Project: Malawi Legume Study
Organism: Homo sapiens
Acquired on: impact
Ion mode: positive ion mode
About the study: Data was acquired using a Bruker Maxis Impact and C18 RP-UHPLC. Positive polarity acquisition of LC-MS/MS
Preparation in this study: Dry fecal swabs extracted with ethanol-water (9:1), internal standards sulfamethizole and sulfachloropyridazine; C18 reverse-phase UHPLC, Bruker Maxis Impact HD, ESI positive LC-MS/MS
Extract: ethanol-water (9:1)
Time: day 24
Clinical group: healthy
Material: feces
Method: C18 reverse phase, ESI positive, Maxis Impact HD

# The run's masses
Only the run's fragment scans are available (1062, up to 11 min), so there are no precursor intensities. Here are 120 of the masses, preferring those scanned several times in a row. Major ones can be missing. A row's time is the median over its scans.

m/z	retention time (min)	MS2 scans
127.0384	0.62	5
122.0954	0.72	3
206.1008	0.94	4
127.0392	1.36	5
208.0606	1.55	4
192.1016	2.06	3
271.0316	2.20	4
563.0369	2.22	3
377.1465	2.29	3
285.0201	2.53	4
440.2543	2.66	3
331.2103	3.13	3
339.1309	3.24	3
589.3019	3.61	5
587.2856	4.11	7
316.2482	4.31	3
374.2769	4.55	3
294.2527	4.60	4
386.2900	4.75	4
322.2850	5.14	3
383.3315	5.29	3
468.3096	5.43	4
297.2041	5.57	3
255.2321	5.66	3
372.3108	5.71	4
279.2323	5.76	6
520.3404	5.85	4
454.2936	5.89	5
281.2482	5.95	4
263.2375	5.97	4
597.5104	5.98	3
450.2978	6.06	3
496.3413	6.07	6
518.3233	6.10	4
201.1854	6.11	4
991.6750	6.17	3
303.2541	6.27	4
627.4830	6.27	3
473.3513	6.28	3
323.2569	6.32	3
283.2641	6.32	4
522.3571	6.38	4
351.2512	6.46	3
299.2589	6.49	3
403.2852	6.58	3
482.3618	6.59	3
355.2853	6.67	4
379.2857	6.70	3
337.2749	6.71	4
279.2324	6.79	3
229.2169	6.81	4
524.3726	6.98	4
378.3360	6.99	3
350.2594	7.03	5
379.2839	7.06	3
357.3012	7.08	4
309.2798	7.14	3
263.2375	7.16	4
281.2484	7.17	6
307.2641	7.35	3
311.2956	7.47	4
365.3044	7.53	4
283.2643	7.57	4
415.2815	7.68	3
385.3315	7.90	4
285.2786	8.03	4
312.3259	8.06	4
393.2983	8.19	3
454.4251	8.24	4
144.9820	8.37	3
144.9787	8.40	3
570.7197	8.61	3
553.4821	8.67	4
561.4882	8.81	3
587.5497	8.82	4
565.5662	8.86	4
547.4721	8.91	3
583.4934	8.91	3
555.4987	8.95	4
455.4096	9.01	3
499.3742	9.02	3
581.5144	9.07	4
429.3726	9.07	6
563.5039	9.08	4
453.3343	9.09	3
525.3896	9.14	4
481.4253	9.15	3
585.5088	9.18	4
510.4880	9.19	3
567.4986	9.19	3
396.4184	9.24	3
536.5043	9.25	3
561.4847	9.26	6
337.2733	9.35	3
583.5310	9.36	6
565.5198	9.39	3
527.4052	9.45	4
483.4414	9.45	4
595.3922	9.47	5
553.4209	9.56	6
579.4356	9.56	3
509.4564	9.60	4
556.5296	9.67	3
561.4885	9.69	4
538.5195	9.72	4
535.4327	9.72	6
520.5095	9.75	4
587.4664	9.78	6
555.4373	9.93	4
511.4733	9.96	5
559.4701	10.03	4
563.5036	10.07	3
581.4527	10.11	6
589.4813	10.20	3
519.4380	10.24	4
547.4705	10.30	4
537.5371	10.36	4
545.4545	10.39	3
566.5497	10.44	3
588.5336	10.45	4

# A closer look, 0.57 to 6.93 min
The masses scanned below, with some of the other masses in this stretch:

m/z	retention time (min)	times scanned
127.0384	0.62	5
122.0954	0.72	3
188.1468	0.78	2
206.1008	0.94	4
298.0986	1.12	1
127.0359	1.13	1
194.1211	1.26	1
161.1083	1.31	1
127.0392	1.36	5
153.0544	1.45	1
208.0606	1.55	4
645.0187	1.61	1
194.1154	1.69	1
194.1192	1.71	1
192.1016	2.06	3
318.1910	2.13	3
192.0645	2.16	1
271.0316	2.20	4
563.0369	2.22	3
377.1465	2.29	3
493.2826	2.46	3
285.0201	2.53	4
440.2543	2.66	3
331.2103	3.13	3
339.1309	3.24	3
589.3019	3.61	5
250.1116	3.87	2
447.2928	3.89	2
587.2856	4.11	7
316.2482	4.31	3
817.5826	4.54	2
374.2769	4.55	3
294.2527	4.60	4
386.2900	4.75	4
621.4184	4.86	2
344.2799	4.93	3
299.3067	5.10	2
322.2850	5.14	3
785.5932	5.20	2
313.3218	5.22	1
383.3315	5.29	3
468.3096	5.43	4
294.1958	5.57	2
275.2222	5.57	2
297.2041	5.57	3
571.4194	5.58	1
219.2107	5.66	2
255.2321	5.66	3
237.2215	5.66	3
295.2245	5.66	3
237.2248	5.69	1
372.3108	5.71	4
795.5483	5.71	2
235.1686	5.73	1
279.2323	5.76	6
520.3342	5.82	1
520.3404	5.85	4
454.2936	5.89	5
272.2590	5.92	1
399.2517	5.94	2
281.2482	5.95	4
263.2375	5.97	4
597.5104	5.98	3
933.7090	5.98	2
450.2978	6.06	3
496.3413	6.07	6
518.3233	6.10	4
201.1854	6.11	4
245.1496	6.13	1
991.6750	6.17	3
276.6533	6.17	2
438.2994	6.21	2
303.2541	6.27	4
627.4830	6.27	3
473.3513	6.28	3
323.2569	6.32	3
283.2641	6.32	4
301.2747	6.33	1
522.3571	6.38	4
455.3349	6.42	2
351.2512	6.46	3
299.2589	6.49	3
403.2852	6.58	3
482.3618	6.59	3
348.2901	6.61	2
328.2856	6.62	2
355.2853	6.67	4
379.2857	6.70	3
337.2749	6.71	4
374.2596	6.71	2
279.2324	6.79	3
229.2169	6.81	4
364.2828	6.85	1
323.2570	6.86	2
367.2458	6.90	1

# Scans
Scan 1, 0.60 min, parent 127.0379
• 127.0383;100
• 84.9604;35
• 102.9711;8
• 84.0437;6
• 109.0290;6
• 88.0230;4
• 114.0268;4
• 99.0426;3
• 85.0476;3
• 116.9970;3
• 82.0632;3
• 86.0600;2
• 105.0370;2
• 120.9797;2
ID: Reads as inorganic or metal-containing ion. This scan alone may not settle the call.

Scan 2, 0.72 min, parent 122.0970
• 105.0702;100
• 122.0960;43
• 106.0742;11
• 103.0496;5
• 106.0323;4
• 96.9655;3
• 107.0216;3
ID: Composition C8H12N+; not identified further. Likely class: Benzene and substituted derivatives.
Fragment ions: 105.0702 = C8H9+ loss of NH3; 122.0960 = precursor

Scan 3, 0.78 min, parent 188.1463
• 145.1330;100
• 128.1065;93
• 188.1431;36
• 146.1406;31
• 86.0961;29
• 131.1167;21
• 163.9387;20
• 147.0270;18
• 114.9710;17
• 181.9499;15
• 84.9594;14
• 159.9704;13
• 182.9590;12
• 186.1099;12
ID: Small ions: 86.0961 C5H12N+.

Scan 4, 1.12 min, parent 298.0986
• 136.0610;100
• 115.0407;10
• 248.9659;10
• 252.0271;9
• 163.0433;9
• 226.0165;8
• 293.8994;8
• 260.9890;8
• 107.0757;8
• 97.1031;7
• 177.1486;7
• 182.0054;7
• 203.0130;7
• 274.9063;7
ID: Tentatively 5'-methylthioadenosine, CSCC1OC(n2cnc3c(N)ncnc32)C(O)C1O or a related isomer (C11H15N5O3S, [M+H]+). This scan alone may not settle the call.
Fragment ions: 115.0407 = C8H5N+•; 136.0610 = C5H6N5+; 163.0433 = C6H11O3S+
Ranked candidates for C11H15N5O3S [M+H]+: 0.21 5'-methylthioadenosine, CSCC1OC(n2cnc3c(N)ncnc32)C(O)C1O; 0.07 CSC1C(O)C(CO)OC1n1cnc2c(N)ncnc21; 0.03 2-(6-aminopurin-9-yl)-5-(2-sulfanylethyl)oxolane-3,4-diol, Nc1ncnc2c1ncn2C1OC(CCS)C(O)C1O; 0.69 none of these

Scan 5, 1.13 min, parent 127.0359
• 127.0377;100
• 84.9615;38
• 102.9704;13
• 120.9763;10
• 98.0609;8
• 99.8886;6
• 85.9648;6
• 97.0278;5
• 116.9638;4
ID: Reads as inorganic or metal-containing ion. This scan alone may not settle the call.

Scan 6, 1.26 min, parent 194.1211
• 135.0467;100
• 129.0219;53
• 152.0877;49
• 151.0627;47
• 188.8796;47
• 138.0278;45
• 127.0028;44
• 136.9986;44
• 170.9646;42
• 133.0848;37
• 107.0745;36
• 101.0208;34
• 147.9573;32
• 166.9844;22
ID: Precursor loses C3H9N to 135.0467.

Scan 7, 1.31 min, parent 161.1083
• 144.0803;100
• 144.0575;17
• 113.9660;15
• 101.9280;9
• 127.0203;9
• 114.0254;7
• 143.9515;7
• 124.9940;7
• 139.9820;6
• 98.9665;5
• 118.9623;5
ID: Tentatively Tryptamine, NCCc1c[nH]c2ccccc12 (C10H12N2, [M+H]+). This scan alone may not settle the call.
Fragment ions: 144.0803 = C10H10N+ loss of NH3
Ranked candidates for C10H12N2 [M+H]+: 0.59 Tryptamine, NCCc1c[nH]c2ccccc12; 0.41 none of these

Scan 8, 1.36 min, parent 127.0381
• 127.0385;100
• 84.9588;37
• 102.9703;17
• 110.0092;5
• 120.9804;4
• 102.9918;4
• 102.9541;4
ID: Reads as inorganic or metal-containing ion.

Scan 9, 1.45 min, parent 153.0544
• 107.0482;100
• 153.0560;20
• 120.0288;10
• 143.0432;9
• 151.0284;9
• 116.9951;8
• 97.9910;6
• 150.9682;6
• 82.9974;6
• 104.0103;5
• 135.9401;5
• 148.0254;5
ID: Likely formula C8H8O3 ([M+H]+, ion C8H9O3+). This scan alone may not settle the call.
Fragment ions: 107.0482 = C7H7O+ loss of CH2O2; 153.0560 = precursor
Ranked candidates for C8H8O3 [M+H]+: 0.07 Phenoxyacetic acid, O=C(O)COc1ccccc1; 0.05 4-hydroxyphenylacetic acid, O=C(O)Cc1ccc(O)cc1; 0.03 Mandelic acid, O=C(O)C(O)c1ccccc1; 0.85 none of these

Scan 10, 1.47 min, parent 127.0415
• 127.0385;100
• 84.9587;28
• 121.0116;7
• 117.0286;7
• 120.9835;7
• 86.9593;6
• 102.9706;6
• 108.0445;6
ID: Reads as inorganic or metal-containing ion. This scan alone may not settle the call.

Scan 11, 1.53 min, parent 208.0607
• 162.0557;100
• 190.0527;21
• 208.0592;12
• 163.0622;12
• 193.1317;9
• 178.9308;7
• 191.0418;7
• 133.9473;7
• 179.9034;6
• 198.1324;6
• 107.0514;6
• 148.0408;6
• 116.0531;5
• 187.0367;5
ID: Likely formula C10H9NO4 ([M+H]+, ion C10H10NO4+). This scan alone may not settle the call.
Fragment ions: 162.0557 = C9H8NO2+ loss of CH2O2; 163.0622 = C9H9NO2+•; 208.0592 = precursor
Ranked candidates for C10H9NO4 [M+H]+: 0.15 2-(6-hydroxy-2-oxo-1,3-dihydroindol-3-yl)acetic acid, O=C(O)CC1C(=O)Nc2cc(O)ccc21; 0.06 2-(5-hydroxy-2-oxo-1,3-dihydroindol-3-yl)acetic acid, O=C(O)CC1C(=O)Nc2ccc(O)cc21 (in silico); 0.79 none of these

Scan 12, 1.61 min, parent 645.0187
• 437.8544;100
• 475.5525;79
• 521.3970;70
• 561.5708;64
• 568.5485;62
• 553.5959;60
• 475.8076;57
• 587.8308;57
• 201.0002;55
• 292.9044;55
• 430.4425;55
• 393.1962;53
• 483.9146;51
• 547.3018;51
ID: Reads as inorganic or metal-containing ion.

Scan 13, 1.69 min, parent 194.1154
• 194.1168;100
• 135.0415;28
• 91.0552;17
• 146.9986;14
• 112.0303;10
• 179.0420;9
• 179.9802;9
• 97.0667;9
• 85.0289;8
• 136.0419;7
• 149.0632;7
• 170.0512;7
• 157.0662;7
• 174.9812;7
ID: Precursor loses C3H9N to 135.0415. Small ions: 85.0289 C4H5O2+.

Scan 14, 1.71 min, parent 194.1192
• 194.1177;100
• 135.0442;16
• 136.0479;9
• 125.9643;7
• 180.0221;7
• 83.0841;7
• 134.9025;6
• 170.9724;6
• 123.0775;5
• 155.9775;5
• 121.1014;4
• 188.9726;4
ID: Composition C11H16NO2+; not identified further. This scan alone may not settle the call.

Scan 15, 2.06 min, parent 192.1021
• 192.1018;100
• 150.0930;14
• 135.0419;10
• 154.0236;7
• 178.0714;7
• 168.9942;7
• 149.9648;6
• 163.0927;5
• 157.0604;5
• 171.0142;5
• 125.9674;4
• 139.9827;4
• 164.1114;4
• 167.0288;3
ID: Ion formula probably C11H14NO2+. This scan alone may not settle the call.

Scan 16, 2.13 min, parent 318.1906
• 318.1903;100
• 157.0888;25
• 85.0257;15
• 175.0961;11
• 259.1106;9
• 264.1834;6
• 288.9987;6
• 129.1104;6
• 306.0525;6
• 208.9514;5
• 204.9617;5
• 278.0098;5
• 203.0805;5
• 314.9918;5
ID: Composition C15H28NO6+; not identified further. This scan alone may not settle the call.

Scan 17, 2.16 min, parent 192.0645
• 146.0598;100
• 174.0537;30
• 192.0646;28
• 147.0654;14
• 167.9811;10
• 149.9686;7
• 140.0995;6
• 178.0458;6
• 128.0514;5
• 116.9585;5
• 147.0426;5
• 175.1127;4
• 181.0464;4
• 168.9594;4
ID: Precursor loses H2O to 174.0537, CH2O2 to 146.0598.

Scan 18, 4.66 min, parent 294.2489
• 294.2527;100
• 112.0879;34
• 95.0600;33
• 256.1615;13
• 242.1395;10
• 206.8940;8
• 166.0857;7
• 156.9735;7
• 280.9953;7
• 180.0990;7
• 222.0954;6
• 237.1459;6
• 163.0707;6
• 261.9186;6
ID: No annotation.

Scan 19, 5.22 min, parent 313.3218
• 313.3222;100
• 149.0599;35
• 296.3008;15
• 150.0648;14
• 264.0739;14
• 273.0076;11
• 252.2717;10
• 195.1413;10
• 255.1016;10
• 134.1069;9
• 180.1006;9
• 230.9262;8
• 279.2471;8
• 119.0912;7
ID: Composition C19H41N2O+; not identified further. This scan alone may not settle the call.

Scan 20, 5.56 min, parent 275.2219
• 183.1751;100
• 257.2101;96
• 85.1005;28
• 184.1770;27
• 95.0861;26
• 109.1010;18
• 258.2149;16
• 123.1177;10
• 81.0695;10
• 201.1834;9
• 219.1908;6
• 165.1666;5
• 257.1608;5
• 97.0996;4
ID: [M+H]+ of MG 12:0, C15H30O4.
Fragment ions: 81.0695 = C6H9+; 85.1005 = C6H13+; 95.0861 = C7H11+; 109.1010 = C8H13+; 123.1177 = C9H15+; 183.1751 = C12H23O+ loss of C3H8O3; 257.2101 = C15H29O3+ loss of H2O

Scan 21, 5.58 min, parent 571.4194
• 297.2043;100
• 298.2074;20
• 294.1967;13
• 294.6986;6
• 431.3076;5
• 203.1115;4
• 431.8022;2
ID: Elutes with scan 20, and together they fit one molecule, C15H30O4, as [M+H]+ there and [2M+Na]+ here. That would make the ion C30H60NaO8+.

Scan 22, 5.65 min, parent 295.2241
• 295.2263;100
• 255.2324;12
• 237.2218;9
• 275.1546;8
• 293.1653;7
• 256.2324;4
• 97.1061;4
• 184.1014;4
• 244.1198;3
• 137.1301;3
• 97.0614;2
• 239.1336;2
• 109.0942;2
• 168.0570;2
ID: Ion formula probably C16H32NaO3+. This scan alone may not settle the call.

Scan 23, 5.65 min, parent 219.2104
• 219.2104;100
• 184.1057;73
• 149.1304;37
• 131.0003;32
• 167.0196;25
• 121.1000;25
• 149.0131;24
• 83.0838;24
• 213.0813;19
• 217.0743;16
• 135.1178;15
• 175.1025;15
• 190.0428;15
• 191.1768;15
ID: Ion formula probably C16H27+. This scan alone may not settle the call. Some main peaks are unassigned, so the spectrum may be mixed.

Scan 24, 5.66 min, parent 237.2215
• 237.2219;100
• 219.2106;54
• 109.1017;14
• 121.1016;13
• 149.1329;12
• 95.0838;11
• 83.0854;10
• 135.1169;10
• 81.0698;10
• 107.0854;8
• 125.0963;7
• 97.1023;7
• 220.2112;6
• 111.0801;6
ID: Composition C16H29O+; not identified further.
Fragment ions: 81.0698 = C6H9+; 83.0854 = C6H11+; 107.0854 = C8H11+; 109.1017 = C8H13+; 111.0801 = C7H11O+; 121.1016 = C9H13+; 125.0963 = C8H13O+; 135.1169 = C10H15+; 149.1329 = C11H17+ loss of C5H12O; 219.2106 = C16H27+ loss of H2O; 237.2219 = precursor

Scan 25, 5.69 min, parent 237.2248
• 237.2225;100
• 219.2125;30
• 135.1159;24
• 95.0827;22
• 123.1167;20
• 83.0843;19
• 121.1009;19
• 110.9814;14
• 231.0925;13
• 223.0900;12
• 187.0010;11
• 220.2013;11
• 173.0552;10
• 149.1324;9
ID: No confident match or formula.

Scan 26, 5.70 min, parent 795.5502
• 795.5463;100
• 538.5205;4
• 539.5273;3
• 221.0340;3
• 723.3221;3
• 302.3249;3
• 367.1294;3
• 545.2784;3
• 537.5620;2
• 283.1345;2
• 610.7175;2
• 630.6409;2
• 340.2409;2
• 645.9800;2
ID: Ion formula probably C39H80NaO14+. This ion alone may not settle the call.

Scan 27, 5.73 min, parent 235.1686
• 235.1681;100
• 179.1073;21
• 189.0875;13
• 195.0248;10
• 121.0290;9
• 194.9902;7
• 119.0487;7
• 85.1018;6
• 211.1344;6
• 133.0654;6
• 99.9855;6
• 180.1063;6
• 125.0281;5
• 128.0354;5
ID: Composition C15H23O2+; not identified further. This scan alone may not settle the call.

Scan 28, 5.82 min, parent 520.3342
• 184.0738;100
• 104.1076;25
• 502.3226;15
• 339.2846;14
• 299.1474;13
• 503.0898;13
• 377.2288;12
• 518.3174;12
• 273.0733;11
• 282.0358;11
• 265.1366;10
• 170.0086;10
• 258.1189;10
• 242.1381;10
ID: Precursor loses H2O to 502.3226. Small ions: 170.0086 C6H4NO5+, 104.1076 C5H14NO+.

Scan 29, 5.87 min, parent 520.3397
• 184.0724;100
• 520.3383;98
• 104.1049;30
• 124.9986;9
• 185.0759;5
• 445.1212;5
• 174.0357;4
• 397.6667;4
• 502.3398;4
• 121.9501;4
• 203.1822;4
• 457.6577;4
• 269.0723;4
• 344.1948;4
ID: Likely the lipid LPC 18:2 (C26H50NO7P, [M+H]+).
Fragment ions: 184.0724 = C5H15NO4P+; 520.3383 = precursor

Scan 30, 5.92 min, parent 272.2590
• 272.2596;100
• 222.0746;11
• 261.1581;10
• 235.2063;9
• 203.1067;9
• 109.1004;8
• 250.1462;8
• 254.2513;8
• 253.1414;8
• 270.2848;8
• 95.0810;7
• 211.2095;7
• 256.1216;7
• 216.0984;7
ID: Composition C16H34NO2+; not identified further.

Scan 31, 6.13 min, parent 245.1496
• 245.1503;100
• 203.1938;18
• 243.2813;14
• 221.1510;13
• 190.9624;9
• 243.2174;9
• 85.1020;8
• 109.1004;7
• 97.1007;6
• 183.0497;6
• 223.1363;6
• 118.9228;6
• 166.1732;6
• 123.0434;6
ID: Small ions: 109.1004 C8H13+, 97.1007 C7H13+, 85.1020 C6H13+.

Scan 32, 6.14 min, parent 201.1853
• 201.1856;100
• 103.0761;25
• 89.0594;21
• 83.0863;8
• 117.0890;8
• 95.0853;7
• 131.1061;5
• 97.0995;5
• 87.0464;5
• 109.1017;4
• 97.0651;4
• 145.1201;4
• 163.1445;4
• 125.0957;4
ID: Composition C12H25O2+; not identified further. Likely class: Fatty Acyls.
Fragment ions: 83.0863 = C6H11+; 95.0853 = C7H11+; 97.0651 = C6H9O+; 103.0761 = C5H11O2+ loss of C7H14; 109.1017 = C8H13+; 131.1061 = C7H15O2+ loss of C5H10; 201.1856 = precursor

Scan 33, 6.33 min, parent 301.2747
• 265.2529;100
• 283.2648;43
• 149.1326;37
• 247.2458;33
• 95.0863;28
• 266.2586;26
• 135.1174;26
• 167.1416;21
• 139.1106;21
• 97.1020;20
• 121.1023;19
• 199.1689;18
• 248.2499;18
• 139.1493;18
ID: Composition C18H37O3+; not identified further.
Fragment ions: 95.0863 = C7H11+; 97.1020 = C7H13+; 135.1174 = C10H15+; 149.1326 = C11H17+; 199.1689 = C12H23O2+; 265.2529 = C18H33O+ loss of 2 H2O; 283.2648 = C18H35O2+ loss of H2O

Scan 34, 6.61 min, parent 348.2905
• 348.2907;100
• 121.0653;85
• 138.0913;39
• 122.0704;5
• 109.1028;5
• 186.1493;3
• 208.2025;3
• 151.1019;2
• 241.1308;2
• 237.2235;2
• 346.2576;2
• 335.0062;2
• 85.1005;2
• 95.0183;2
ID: Composition C22H38NO2+; not identified further. Likely class: Phenols.
Fragment ions: 121.0653 = C8H9O+; 138.0913 = C8H12NO+; 348.2907 = precursor

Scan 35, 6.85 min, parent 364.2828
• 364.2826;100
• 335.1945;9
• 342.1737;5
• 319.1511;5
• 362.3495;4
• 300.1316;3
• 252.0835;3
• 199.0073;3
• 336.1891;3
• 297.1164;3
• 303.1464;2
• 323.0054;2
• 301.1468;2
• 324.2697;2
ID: Composition C20H39NNaO3+; not identified further. This ion alone may not settle the call.

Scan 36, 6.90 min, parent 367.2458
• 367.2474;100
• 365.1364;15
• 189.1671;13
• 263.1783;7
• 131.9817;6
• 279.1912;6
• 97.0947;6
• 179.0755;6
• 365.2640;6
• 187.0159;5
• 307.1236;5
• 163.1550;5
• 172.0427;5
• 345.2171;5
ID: Small ions: 163.1550 C6H19N4O+.

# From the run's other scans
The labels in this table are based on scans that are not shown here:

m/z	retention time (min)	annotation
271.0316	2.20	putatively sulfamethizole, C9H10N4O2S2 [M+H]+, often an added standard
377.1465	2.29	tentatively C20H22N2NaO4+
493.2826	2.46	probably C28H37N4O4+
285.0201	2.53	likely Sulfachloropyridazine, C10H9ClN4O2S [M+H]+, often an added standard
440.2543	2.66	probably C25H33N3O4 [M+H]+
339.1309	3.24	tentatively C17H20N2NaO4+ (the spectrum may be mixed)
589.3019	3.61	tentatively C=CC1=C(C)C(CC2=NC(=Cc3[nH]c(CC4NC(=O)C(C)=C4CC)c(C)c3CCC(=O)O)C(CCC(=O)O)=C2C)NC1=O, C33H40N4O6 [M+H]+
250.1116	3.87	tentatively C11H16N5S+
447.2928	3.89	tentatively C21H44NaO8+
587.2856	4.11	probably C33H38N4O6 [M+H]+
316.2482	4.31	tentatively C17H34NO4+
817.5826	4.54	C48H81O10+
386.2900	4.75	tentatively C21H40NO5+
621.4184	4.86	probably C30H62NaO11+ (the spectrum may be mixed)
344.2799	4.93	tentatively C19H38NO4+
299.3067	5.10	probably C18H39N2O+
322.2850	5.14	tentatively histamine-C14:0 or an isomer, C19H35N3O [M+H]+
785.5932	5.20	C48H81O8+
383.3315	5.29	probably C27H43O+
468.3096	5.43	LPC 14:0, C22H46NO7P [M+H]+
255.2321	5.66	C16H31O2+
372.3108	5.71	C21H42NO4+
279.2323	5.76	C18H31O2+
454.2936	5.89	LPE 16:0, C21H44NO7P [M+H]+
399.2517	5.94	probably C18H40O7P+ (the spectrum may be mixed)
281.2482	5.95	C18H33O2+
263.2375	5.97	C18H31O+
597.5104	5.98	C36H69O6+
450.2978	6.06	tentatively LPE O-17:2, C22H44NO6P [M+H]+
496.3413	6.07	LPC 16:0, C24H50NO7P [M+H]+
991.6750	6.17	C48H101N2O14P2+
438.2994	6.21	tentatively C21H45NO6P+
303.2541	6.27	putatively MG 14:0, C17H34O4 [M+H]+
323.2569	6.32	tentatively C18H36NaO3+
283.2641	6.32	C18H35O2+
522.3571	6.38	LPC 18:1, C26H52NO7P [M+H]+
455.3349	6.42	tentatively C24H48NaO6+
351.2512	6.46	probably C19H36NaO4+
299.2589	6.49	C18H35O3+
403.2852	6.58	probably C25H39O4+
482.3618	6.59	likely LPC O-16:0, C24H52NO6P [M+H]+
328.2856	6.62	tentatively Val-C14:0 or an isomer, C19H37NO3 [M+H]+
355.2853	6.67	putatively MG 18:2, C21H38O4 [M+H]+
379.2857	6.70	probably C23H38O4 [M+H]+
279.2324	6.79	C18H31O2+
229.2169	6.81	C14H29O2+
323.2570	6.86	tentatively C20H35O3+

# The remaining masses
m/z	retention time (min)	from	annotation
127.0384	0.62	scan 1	probably an inorganic or metal-containing ion
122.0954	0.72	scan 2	C8H12N+
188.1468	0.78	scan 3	unassigned
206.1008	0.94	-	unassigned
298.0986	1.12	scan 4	tentatively 5'-methylthioadenosine or an isomer, C11H15N5O3S [M+H]+
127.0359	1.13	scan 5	probably an inorganic or metal-containing ion
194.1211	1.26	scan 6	unassigned
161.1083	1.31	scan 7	tentatively Tryptamine, C10H12N2 [M+H]+
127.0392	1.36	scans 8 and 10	probably an inorganic or metal-containing ion
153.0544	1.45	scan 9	probably C8H8O3 [M+H]+
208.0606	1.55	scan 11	probably C10H9NO4 [M+H]+
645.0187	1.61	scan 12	probably an inorganic or metal-containing ion
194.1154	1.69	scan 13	unassigned
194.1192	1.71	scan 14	probably C11H16NO2+
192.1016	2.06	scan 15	tentatively C11H14NO2+
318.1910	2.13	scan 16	probably C15H28NO6+
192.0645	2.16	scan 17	unassigned
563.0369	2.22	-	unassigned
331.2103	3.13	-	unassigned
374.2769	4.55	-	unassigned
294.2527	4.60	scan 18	unassigned
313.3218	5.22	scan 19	probably C19H41N2O+
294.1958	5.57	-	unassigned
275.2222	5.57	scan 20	MG 12:0, C15H30O4 [M+H]+
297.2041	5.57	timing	probably [M+Na]+ of the molecule that gives 275.2222 (MG 12:0)
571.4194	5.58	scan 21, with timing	probably [2M+Na]+ of the molecule that gives 275.2222 (MG 12:0)
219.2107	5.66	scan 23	tentatively C16H27+ (the spectrum may be mixed)
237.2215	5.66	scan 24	C16H29O+
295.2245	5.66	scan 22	tentatively C16H32NaO3+
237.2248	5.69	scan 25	unassigned
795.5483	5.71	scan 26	tentatively C39H80NaO14+
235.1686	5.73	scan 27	probably C15H23O2+
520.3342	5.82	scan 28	unassigned
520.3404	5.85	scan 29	likely LPC 18:2, C26H50NO7P [M+H]+
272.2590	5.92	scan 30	probably C16H34NO2+
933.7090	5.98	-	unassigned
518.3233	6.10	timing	probably [M+Na]+ of the molecule that gives 496.3413 (LPC 16:0)
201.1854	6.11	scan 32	C12H25O2+
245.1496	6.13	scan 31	unassigned
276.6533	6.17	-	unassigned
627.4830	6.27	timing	probably [2M+Na]+ of the molecule that gives 303.2541 (putatively MG 14:0)
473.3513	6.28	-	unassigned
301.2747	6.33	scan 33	C18H37O3+
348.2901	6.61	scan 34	C22H38NO2+
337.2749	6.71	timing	probably [M+H-H2O]+ of the molecule that gives 355.2853 (putatively MG 18:2)
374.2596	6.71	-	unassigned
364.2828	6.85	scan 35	probably C20H39NNaO3+
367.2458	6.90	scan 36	unassigned

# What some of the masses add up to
- At 5.57 min, 3 masses probably come from one molecule, MG 12:0 (C15H30O4): 275.2222 [M+H]+, 297.2041 [M+Na]+ and 571.4194 [2M+Na]+.
- At 6.07 min, 2 masses probably come from one molecule, LPC 16:0 (C24H50NO7P): 496.3413 [M+H]+ and 518.3233 [M+Na]+.
- At 6.27 min, 2 masses probably come from one molecule, putatively MG 14:0 (C17H34O4): 303.2541 [M+H]+ and 627.4830 [2M+Na]+.
- At 6.67 min, 2 masses probably come from one molecule, putatively MG 18:2 (C21H38O4): 355.2853 [M+H]+ and 337.2749 [M+H-H2O]+.